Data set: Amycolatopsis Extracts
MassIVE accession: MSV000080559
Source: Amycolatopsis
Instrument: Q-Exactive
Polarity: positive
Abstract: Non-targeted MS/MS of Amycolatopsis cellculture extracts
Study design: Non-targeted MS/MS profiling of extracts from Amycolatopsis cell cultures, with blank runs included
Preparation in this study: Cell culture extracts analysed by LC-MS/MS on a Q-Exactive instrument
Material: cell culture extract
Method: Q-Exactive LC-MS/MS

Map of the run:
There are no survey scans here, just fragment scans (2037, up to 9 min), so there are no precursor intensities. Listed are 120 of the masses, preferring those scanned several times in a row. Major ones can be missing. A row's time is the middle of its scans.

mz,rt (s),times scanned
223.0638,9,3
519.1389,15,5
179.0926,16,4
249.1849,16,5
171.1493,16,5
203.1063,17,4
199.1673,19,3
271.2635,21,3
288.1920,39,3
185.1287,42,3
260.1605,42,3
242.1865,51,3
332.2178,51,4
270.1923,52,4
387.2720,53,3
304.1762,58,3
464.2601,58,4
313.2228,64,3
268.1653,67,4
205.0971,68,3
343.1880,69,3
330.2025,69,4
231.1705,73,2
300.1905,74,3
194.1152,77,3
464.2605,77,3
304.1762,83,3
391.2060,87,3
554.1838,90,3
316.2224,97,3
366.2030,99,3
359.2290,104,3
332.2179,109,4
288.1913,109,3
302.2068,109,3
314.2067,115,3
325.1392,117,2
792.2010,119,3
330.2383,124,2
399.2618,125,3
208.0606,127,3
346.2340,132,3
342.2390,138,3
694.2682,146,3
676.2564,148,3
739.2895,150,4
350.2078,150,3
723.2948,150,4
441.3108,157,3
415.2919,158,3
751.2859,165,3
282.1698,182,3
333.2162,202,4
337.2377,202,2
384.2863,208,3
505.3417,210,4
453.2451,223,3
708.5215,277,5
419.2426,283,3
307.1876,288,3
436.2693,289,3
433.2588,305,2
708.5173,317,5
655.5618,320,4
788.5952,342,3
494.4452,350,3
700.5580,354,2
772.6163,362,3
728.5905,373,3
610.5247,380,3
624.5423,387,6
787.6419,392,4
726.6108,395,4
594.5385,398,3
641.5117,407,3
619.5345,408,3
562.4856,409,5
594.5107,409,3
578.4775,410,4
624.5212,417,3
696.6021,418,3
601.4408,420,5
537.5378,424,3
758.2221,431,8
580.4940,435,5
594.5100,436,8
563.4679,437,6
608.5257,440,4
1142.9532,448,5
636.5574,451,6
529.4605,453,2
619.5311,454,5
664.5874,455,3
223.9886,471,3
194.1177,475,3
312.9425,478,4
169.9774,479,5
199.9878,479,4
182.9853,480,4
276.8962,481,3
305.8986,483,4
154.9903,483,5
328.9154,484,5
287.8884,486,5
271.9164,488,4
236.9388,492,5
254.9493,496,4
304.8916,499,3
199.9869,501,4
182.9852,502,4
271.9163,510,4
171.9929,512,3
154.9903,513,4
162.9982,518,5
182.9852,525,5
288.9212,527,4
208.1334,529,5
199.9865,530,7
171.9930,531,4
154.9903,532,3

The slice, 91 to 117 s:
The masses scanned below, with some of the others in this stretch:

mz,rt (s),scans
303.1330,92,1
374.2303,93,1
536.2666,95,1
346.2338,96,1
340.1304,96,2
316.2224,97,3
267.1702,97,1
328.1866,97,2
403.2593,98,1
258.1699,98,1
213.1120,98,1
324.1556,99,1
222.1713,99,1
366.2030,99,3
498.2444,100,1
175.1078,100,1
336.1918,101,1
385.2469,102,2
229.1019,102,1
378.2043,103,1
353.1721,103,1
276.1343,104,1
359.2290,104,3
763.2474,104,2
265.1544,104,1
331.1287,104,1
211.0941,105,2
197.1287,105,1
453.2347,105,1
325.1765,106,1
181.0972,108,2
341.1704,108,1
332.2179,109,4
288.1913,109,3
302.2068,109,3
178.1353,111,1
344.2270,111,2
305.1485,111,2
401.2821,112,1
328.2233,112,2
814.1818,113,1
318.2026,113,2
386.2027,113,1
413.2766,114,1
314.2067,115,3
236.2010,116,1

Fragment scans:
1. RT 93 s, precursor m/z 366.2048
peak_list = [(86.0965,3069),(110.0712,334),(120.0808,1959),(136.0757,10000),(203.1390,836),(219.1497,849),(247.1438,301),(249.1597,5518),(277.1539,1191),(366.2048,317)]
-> [M+H]+ of C18H27N3O5; a weak lead is Tyr-Leu-Ala, CC(C)CC(NC(=O)C(N)Cc1ccc(O)cc1)C(=O)NC(C)C(=O)O or something close to it.
Possible structures for C18H27N3O5 [M+H]+ (probability):
  Tyr-Leu-Ala, CC(C)CC(NC(=O)C(N)Cc1ccc(O)cc1)C(=O)NC(C)C(=O)O 8%
  Tyr-Ile-Ala, CCC(C)C(NC(=O)C(N)Cc1ccc(O)cc1)C(=O)NC(C)C(=O)O 3%
  something else 89%
Annotated peaks:
  86.0965 C5H12N+
  120.0808 C8H10N+
  136.0757 C8H10NO+
  203.1390 C9H19N2O3+
  219.1497 C13H19N2O+
  249.1597 C14H21N2O2+
  277.1539 C15H21N2O3+ (loss of C3H7NO2)
  366.2048 C18H28N3O5+ precursor

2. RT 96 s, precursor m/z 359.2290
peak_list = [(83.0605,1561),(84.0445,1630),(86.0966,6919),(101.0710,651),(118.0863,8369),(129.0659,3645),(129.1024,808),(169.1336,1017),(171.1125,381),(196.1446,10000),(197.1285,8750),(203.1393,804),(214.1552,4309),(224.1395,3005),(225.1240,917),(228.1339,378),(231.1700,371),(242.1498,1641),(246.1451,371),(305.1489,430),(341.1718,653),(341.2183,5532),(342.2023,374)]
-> Ion C16H31N4O5+, likely [M+H]+ of C16H30N4O5; structure open.
Possible structures for C16H30N4O5 [M+H]+ (probability):
  Gln-Leu-Val, CC(C)CC(NC(=O)C(N)CCC(N)=O)C(=O)NC(C(=O)O)C(C)C 12%
  Gln-Ile-Val, CCC(C)C(NC(=O)C(N)CCC(N)=O)C(=O)NC(C(=O)O)C(C)C 8%
  something else 80%
Annotated peaks:
  83.0605 C4H7N2+
  84.0445 C4H6NO+
  86.0966 C5H12N+
  101.0710 C4H9N2O+
  118.0863 C5H12NO2+
  129.0659 C5H9N2O2+
  129.1024 C6H13N2O+
  169.1336 C9H17N2O+
  196.1446 C10H18N3O+
  197.1285 C10H17N2O2+
  203.1393 C9H19N2O3+
  214.1552 C10H20N3O2+
  224.1395 C11H18N3O2+
  225.1240 C11H17N2O3+
  242.1498 C11H20N3O3+
  341.2183 C16H29N4O4+ (loss of H2O)

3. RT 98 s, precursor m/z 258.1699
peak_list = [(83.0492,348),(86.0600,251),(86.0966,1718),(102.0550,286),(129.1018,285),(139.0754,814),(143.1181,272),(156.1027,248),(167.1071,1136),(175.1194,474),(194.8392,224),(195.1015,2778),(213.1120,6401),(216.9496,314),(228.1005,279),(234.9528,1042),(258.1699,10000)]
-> Ion formula C13H24NO4+; adduct and structure open.
Annotated peaks:
  83.0492 C5H7O+
  139.0754 C8H11O2+
  167.1071 C10H15O2+ (loss of C3H9NO2)
  195.1015 C11H15O3+
  213.1120 C11H17O4+ (loss of C2H7N)
  258.1699 C13H24NO4+ precursor

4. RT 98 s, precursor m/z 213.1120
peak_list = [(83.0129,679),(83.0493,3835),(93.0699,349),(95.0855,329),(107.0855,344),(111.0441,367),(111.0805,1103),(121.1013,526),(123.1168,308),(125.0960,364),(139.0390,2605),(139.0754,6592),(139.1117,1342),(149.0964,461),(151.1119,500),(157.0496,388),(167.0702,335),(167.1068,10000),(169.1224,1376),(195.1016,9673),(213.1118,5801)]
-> Ion formula C11H17O4+; adduct and structure open.
Annotated peaks:
  83.0129 C4H3O2+
  83.0493 C5H7O+
  111.0805 C7H11O+
  121.1013 C9H13+ (loss of C2H4O4)
  139.0390 C7H7O3+ (loss of C4H10O)
  139.0754 C8H11O2+ (loss of C3H6O2)
  139.1117 C9H15O+ (loss of C2H2O3)
  149.0964 C10H13O+ (loss of CH2O2 + H2O)
  151.1119 C10H15O+ (loss of CH2O3)
  167.1068 C10H15O2+ (loss of CH2O2)
  169.1224 C10H17O2+ (loss of CO2)
  195.1016 C11H15O3+ (loss of H2O)
  213.1118 C11H17O4+ precursor

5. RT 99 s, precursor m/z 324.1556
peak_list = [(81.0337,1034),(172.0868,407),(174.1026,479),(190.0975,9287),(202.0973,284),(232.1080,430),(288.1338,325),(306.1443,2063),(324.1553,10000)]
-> Ion C15H22N3O5+, likely [M+H]+ of C15H21N3O5; structure open.
Annotated peaks:
  81.0337 C5H5O+
  172.0868 C10H10N3+
  174.1026 C10H12N3+
  190.0975 C10H12N3O+
  232.1080 C12H14N3O2+ (loss of C3H8O3)
  306.1443 C15H20N3O4+ (loss of H2O)
  324.1553 C15H22N3O5+ precursor

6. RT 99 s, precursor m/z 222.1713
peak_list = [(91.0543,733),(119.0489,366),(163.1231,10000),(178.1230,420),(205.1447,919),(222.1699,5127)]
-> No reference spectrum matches. Tentative formulas, best first: C11H20N5+ 0.86. The first would be C11H19N5 as [M+H]+. If C11H20N5+: peaks explained: 205.1447 C11H17N4+, 163.1231 C10H15N2+, 91.0543 C7H7+.

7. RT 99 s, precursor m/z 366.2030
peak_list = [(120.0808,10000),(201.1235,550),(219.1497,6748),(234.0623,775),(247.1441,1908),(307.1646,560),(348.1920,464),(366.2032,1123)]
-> Ion C18H28N3O5+, likely [M+H]+ of C18H27N3O5; structure open.
Annotated peaks:
  120.0808 C8H10N+
  201.1235 C9H17N2O3+
  219.1497 C13H19N2O+
  247.1441 C14H19N2O2+
  307.1646 C16H23N2O4+ (loss of C2H5NO)
  348.1920 C18H26N3O4+ (loss of H2O)
  366.2032 C18H28N3O5+ precursor

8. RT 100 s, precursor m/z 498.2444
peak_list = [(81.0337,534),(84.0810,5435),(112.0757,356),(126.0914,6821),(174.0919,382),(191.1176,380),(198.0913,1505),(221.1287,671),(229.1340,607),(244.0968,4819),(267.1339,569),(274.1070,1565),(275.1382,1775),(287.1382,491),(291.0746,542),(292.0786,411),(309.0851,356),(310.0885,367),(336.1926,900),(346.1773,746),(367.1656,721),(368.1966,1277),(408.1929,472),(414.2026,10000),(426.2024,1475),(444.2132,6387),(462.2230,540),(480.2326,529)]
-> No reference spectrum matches. Tentative formulas, best first: C23H36N3O9+ 0.68. The first would be C23H35N3O9 as [M+H]+. If C23H36N3O9+: fragment formulas: 480.2326 C23H34N3O8+, 462.2230 C23H32N3O7+, 444.2132 C23H30N3O6+, 426.2024 C23H28N3O5+, 414.2026 C22H28N3O5+, 408.1929 C23H26N3O4+, 368.1966 C21H26N3O3+, 367.1656 C21H23N2O4+, 346.1773 C18H24N3O4+, 336.1926 C17H26N3O4+, 292.0786 C9H14N3O8+, 287.1382 C16H19N2O3+, 275.1382 C15H19N2O3+, 274.1070 C15H16NO4+, 267.1339 C13H19N2O4+, 244.0968 C14H14NO3+, 229.1340 C14H17N2O+, 221.1287 C12H17N2O2+, 198.0913 C13H12NO+, 126.0914 C7H12NO+, 84.0810 C5H10N+, 81.0337 C5H5O+. Losses from the precursor: 3 H2O to 444.2132.

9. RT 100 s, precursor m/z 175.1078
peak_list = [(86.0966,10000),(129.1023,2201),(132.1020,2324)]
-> [M+H]+ of C7H14N2O3; a weak lead is 2-(carbamoylamino)-3-methylpentanoic acid, CCC(C)C(NC(N)=O)C(=O)O or something close to it.
Possible structures for C7H14N2O3 [M+H]+ (probability):
  2-(carbamoylamino)-3-methylpentanoic acid, CCC(C)C(NC(N)=O)C(=O)O 40%
  CC(C)CC(NC(N)=O)C(=O)O 4%
  something else 56%
Annotated peaks:
  86.0966 C5H12N+ (loss of C2H3NO3)
  129.1023 C6H13N2O+ (loss of CH2O2)
  132.1020 C6H14NO2+ (loss of HNCO)

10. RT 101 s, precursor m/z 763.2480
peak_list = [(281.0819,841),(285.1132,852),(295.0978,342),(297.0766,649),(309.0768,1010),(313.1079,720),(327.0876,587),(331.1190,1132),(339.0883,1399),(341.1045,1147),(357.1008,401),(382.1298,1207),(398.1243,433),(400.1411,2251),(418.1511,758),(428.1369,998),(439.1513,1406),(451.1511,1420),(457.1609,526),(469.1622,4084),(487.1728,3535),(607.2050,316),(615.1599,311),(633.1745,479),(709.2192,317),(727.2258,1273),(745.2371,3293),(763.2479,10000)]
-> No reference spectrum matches. No confident formula. Losses from the precursor: H2O to 745.2371, 2 H2O to 727.2258.

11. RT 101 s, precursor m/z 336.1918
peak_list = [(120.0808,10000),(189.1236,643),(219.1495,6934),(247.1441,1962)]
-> [M+H]+ of C17H25N3O4; a weak lead is Phe-Val-Ala, CC(NC(=O)C(NC(=O)C(N)Cc1ccccc1)C(C)C)C(=O)O or something close to it.
Possible structures for C17H25N3O4 [M+H]+ (probability):
  Phe-Val-Ala, CC(NC(=O)C(NC(=O)C(N)Cc1ccccc1)C(C)C)C(=O)O 38%
  something else 62%
Annotated peaks:
  120.0808 C8H10N+
  189.1236 C8H17N2O3+
  219.1495 C13H19N2O+
  247.1441 C14H19N2O2+ (loss of C3H7NO2)

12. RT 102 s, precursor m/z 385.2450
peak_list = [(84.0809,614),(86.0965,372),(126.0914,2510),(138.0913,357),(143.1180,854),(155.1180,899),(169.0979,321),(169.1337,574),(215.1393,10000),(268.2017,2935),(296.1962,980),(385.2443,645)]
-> Ion C18H33N4O5+, likely [M+H]+ of C18H32N4O5; structure open.
Annotated peaks:
  84.0809 C5H10N+
  126.0914 C7H12NO+
  143.1180 C7H15N2O+
  155.1180 C8H15N2O+
  169.1337 C9H17N2O+
  215.1393 C10H19N2O3+
  268.2017 C14H26N3O2+
  296.1962 C15H26N3O3+ (loss of C3H7NO2)
  385.2443 C18H33N4O5+ precursor

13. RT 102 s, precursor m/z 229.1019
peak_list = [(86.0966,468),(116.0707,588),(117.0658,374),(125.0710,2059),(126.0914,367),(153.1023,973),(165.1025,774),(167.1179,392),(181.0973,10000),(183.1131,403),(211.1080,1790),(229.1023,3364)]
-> Ion C10H17N2O2S+, likely [M+H]+ of C10H16N2O2S; structure open.
Possible structures for C10H16N2O2S [M+H]+ (probability):
  cyclo(methionylpropyl), CSCCC1NC(=O)C2CCCN2C1=O 47%
  something else 53%
Annotated peaks:
  86.0966 C5H12N+
  116.0707 C5H10NO2+
  125.0710 C6H9N2O+
  153.1023 C8H13N2O+ (loss of C2H4OS)
  165.1025 C9H13N2O+ (loss of CH4OS)
  181.0973 C9H13N2O2+ (loss of CH4S)
  183.1131 C9H15N2O2+ (loss of CH2S)
  229.1023 C10H17N2O2S+ precursor

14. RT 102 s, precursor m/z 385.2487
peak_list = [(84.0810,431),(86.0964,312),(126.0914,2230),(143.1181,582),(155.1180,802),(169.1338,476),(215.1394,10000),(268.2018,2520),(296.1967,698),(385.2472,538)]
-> Ion C23H33N2O3+, likely [M+H]+ of C23H32N2O3; structure open.
Possible structures for C23H32N2O3 [M+H]+ (probability):
  CC12CCN(C(=O)C3CCC(C(N)=O)CC3)C(Cc3c(O)cccc31)C2(C)C 17%
  CC(=O)N1CCCC(C(=O)N2CCC3(C)c4cccc(O)c4CC2C3(C)C)C1 8%
  CC(=O)NC1CCC(C(=O)N2CCC3(C)c4cccc(O)c4CC2C3(C)C)C1 7%
  CCC(=O)N1CCC(C(=O)N2CCC3(C)c4cccc(O)c4CC2C3(C)C)C1 4%
  something else 64%
Annotated peaks:
  84.0810 C5H10N+
  126.0914 C7H12NO+
  143.1181 C7H15N2O+
  155.1180 C8H15N2O+
  169.1338 C9H17N2O+
  215.1394 C10H19N2O3+
  385.2472 C23H33N2O3+ precursor

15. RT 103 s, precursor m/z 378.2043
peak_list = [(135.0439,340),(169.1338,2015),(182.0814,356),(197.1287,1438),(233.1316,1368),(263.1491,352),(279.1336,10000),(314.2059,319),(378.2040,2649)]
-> [M+H]+ of C19H27N3O5; a weak lead is Val-Pro-Tyr, CC(C)C(N)C(=O)N1CCCC1C(=O)NC(Cc1ccc(O)cc1)C(=O)O or something close to it.
Annotated peaks:
  169.1338 C9H17N2O+
  197.1287 C10H17N2O2+
  233.1316 C18H17+
  279.1336 C14H19N2O4+ (loss of C5H9NO)
  378.2040 C19H28N3O5+ precursor

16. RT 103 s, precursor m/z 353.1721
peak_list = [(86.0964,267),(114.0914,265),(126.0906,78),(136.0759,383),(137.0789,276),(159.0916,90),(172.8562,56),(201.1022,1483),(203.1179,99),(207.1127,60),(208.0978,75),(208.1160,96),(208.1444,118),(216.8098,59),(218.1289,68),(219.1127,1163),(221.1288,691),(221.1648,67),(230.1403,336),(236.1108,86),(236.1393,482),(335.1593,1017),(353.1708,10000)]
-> Ion formula probably C17H25N2O6+. A better scan would help confirm this.
Annotated peaks:
  86.0964 C5H12N+
  114.0914 C6H12NO+
  126.0906 C7H12NO+
  136.0759 C8H10NO+
  159.0916 C10H11N2+
  201.1022 C12H13N2O+
  203.1179 C12H15N2O+
  207.1127 C11H15N2O2+
  208.0978 C11H14NO3+
  219.1127 C12H15N2O2+
  221.1288 C12H17N2O2+
  221.1648 C13H21N2O+
  335.1593 C17H23N2O5+ (loss of H2O)
  353.1708 C17H25N2O6+ precursor

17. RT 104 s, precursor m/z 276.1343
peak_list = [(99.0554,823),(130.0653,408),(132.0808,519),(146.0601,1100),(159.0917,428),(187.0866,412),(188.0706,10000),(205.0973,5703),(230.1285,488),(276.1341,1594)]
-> [M+H]+ of C14H17N3O3; probably Alanyl-tryptophan, CC(N)C(=O)NC(Cc1c[nH]c2ccccc12)C(=O)O or a near isomer.
Annotated peaks:
  99.0554 C4H7N2O+
  130.0653 C9H8N+
  132.0808 C9H10N+
  146.0601 C9H8NO+
  159.0917 C10H11N2+
  187.0866 C11H11N2O+ (loss of C3H7NO2)
  188.0706 C11H10NO2+ (loss of C3H8N2O)
  205.0973 C11H13N2O2+ (loss of C3H5NO)
  230.1285 C13H16N3O+ (loss of CH2O2)
  276.1341 C14H18N3O3+ precursor

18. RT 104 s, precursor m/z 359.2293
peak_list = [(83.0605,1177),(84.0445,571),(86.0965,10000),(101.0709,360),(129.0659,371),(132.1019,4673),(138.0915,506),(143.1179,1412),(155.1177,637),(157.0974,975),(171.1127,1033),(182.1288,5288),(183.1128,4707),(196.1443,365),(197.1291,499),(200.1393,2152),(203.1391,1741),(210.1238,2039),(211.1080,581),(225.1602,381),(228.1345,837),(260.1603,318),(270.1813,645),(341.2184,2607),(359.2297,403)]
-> Ion C16H31N4O5+, likely [M+H]+ of C16H30N4O5; structure open.
Annotated peaks:
  83.0605 C4H7N2+
  84.0445 C4H6NO+
  86.0965 C5H12N+
  132.1019 C6H14NO2+
  138.0915 C8H12NO+
  143.1179 C7H15N2O+
  155.1177 C8H15N2O+
  157.0974 C7H13N2O2+
  171.1127 C8H15N2O2+
  182.1288 C9H16N3O+
  183.1128 C9H15N2O2+
  197.1291 C10H17N2O2+
  200.1393 C9H18N3O2+
  203.1391 C9H19N2O3+
  210.1238 C10H16N3O2+
  211.1080 C10H15N2O3+
  228.1345 C10H18N3O3+
  270.1813 C13H24N3O3+ (loss of C3H7NO2)
  341.2184 C16H29N4O4+ (loss of H2O)
  359.2297 C16H31N4O5+ precursor

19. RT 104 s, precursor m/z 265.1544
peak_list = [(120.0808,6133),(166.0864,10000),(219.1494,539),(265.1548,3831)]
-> [M+H]+ of C14H20N2O3; a weak lead is 2-(5-aminopentanoylamino)-3-phenylpropanoic acid, NCCCCC(=O)NC(Cc1ccccc1)C(=O)O or something close to it. Class: Carboxylic acids and derivatives.
Possible structures for C14H20N2O3 [M+H]+ (probability):
  2-(5-aminopentanoylamino)-3-phenylpropanoic acid, NCCCCC(=O)NC(Cc1ccccc1)C(=O)O 24%
  2-(4-aminopentanoylamino)-3-phenylpropanoic acid, CC(N)CCC(=O)NC(Cc1ccccc1)C(=O)O 11%
  2-[(4-amino-2-methylbutanoyl)amino]-3-phenylpropanoic acid, CC(CCN)C(=O)NC(Cc1ccccc1)C(=O)O 4%
  something else 61%
Annotated peaks:
  120.0808 C8H10N+
  166.0864 C9H12NO2+ (loss of C5H9NO)
  219.1494 C13H19N2O+ (loss of CH2O2)
  265.1548 C14H21N2O3+ precursor

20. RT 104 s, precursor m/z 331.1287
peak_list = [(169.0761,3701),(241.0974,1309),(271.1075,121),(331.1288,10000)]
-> Best formula C17H18N2O5 as [M+H]+; not identified further.
Annotated peaks:
  169.0761 C11H9N2+
  241.0974 C14H13N2O2+ (loss of C3H6O3)
  331.1288 C17H19N2O5+ precursor

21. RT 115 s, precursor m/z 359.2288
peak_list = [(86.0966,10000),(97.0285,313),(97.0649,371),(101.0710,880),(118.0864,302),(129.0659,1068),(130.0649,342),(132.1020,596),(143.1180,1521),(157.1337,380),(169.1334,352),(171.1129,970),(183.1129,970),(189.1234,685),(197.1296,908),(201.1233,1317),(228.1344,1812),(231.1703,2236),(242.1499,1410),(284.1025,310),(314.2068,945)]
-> Ion C16H31N4O5+, likely [M+H]+ of C16H30N4O5; structure open.
Annotated peaks:
  86.0966 C5H12N+
  101.0710 C4H9N2O+
  129.0659 C5H9N2O2+
  132.1020 C6H14NO2+
  143.1180 C7H15N2O+
  171.1129 C8H15N2O2+
  183.1129 C9H15N2O2+
  189.1234 C8H17N2O3+
  197.1296 C10H17N2O2+
  201.1233 C9H17N2O3+
  228.1344 C10H18N3O3+
  231.1703 C11H23N2O3+
  242.1499 C11H20N3O3+
  314.2068 C15H28N3O4+ (loss of CH3NO)

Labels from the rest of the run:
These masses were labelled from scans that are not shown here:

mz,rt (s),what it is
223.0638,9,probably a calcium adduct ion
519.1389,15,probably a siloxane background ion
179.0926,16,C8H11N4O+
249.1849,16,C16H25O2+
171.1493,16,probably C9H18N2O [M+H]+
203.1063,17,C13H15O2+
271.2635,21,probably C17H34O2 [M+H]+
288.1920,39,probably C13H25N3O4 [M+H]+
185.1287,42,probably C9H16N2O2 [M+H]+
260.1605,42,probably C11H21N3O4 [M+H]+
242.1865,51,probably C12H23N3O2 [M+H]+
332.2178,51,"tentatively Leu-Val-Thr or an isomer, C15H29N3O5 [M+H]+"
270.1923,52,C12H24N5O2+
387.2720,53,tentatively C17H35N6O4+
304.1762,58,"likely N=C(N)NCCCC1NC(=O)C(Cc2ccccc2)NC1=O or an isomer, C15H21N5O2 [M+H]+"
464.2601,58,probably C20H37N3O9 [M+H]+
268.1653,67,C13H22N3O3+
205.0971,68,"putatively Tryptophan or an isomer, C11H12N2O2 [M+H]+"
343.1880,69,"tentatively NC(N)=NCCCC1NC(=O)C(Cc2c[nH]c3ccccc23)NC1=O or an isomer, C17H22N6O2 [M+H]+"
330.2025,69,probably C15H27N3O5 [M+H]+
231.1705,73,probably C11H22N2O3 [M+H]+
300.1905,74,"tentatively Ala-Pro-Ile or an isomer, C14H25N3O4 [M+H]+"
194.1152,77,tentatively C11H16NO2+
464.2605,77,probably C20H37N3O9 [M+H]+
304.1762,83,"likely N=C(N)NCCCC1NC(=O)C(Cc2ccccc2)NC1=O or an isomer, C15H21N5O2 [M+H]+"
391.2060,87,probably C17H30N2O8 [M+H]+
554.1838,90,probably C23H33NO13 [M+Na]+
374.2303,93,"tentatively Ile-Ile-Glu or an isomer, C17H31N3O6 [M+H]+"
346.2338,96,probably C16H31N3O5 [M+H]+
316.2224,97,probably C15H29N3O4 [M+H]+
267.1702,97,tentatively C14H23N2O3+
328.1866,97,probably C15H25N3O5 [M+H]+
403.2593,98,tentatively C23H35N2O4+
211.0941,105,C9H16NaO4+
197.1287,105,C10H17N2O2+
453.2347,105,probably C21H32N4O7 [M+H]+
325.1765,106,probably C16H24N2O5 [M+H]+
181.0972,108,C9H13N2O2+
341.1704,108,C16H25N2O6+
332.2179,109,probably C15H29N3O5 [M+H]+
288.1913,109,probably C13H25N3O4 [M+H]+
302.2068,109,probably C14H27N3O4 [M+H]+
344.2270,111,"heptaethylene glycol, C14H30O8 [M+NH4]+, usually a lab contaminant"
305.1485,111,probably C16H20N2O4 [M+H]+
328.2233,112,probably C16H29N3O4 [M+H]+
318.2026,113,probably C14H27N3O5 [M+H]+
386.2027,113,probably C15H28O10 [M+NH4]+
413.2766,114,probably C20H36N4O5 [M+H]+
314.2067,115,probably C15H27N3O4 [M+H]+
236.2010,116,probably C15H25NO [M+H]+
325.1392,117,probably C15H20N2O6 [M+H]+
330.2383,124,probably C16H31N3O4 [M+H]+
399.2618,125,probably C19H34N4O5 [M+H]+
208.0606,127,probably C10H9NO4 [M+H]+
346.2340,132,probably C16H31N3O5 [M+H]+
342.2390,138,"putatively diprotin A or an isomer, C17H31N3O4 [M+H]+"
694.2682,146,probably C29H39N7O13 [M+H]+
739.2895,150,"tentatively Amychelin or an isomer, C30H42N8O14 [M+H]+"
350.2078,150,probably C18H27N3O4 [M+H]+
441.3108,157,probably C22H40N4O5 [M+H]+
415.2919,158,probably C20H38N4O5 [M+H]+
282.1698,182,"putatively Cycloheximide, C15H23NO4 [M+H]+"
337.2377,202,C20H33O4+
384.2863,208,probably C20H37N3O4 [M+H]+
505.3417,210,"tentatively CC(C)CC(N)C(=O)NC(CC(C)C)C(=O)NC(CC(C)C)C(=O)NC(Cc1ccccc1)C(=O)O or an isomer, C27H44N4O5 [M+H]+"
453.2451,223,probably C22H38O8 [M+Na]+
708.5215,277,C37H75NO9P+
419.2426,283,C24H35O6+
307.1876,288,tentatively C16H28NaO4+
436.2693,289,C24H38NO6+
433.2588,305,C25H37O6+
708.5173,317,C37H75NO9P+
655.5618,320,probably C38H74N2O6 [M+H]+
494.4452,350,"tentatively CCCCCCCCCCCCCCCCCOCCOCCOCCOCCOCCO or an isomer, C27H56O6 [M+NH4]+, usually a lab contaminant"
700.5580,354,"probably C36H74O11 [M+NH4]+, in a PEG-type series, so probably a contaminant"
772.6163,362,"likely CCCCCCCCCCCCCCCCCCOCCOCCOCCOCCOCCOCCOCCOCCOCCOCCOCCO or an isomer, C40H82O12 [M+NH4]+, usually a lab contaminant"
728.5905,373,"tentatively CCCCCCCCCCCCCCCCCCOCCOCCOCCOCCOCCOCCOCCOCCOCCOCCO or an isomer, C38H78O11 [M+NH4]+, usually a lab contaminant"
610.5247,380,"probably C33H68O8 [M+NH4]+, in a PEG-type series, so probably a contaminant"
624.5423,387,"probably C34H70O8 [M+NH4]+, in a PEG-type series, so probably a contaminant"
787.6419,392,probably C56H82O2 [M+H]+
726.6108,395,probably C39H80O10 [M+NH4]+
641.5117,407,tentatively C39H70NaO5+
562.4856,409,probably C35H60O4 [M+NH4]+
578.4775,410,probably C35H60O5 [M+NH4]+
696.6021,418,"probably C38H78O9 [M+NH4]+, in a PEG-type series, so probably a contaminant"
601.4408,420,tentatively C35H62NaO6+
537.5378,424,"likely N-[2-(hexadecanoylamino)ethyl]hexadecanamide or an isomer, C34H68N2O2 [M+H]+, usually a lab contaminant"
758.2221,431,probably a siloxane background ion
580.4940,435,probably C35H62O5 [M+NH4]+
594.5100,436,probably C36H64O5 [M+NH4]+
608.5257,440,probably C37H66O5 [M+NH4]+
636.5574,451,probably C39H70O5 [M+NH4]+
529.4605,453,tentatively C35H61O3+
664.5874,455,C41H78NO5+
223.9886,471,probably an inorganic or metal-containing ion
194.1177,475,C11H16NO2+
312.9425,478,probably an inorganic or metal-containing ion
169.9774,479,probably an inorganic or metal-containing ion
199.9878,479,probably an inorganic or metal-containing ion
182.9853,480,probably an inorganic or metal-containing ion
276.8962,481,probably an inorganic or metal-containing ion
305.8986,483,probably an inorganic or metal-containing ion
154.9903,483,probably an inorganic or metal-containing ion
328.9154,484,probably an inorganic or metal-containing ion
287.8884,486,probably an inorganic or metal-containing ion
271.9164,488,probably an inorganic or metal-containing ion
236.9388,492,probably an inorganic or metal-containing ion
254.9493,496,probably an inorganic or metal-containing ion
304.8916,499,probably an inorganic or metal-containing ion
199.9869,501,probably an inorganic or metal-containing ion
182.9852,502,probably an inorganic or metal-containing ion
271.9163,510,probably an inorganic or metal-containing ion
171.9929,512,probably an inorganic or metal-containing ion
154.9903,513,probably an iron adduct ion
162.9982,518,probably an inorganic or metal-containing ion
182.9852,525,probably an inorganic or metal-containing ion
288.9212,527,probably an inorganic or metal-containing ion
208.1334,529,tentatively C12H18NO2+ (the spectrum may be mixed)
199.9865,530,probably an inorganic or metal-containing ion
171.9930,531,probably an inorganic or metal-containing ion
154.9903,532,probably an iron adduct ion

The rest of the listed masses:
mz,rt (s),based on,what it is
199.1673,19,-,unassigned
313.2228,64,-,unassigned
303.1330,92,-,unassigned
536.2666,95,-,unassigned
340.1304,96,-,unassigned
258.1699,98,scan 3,C13H24NO4+
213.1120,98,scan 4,C11H17O4+
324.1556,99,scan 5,probably C15H21N3O5 [M+H]+
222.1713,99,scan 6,unassigned
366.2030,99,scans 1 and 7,"tentatively Tyr-Leu-Ala or an isomer, C18H27N3O5 [M+H]+"
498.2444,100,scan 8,unassigned
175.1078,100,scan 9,"tentatively 2-(carbamoylamino)-3-methylpentanoic acid or an isomer, C7H14N2O3 [M+H]+"
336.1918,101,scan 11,"tentatively Phe-Val-Ala or an isomer, C17H25N3O4 [M+H]+"
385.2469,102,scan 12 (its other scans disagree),probably C18H32N4O5 [M+H]+
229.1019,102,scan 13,probably C10H16N2O2S [M+H]+
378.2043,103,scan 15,"tentatively Val-Pro-Tyr or an isomer, C19H27N3O5 [M+H]+"
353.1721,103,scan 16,tentatively C17H25N2O6+
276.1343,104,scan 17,"likely Alanyl-tryptophan or an isomer, C14H17N3O3 [M+H]+"
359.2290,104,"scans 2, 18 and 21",probably C16H30N4O5 [M+H]+
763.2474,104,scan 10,unassigned
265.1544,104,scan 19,"tentatively 2-(5-aminopentanoylamino)-3-phenylpropanoic acid or an isomer, C14H20N2O3 [M+H]+"
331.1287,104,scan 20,probably C17H18N2O5 [M+H]+
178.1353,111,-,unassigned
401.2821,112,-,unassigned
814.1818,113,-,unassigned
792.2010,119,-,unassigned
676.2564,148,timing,probably [M+H-H2O]+ of the molecule that gives 694.2682 (C29H39N7O13)
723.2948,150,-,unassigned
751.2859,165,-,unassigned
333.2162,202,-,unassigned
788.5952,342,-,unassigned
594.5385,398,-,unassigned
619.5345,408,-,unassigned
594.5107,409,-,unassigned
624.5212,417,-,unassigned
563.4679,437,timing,probably [M+H]+ of the molecule that gives 580.4940 (C35H62O5)
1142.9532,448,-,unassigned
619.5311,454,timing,probably [M+H]+ of the molecule that gives 636.5574 (C39H70O5)

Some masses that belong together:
- At 146 s, 2 masses probably come from one molecule, C29H39N7O13: 694.2682 [M+H]+ and 676.2564 [M+H-H2O]+.
- At 435 s, 2 masses probably come from one molecule, C35H62O5: 580.4940 [M+NH4]+ and 563.4679 [M+H]+.
- At 451 s, 2 masses probably come from one molecule, C39H70O5: 636.5574 [M+NH4]+ and 619.5311 [M+H]+.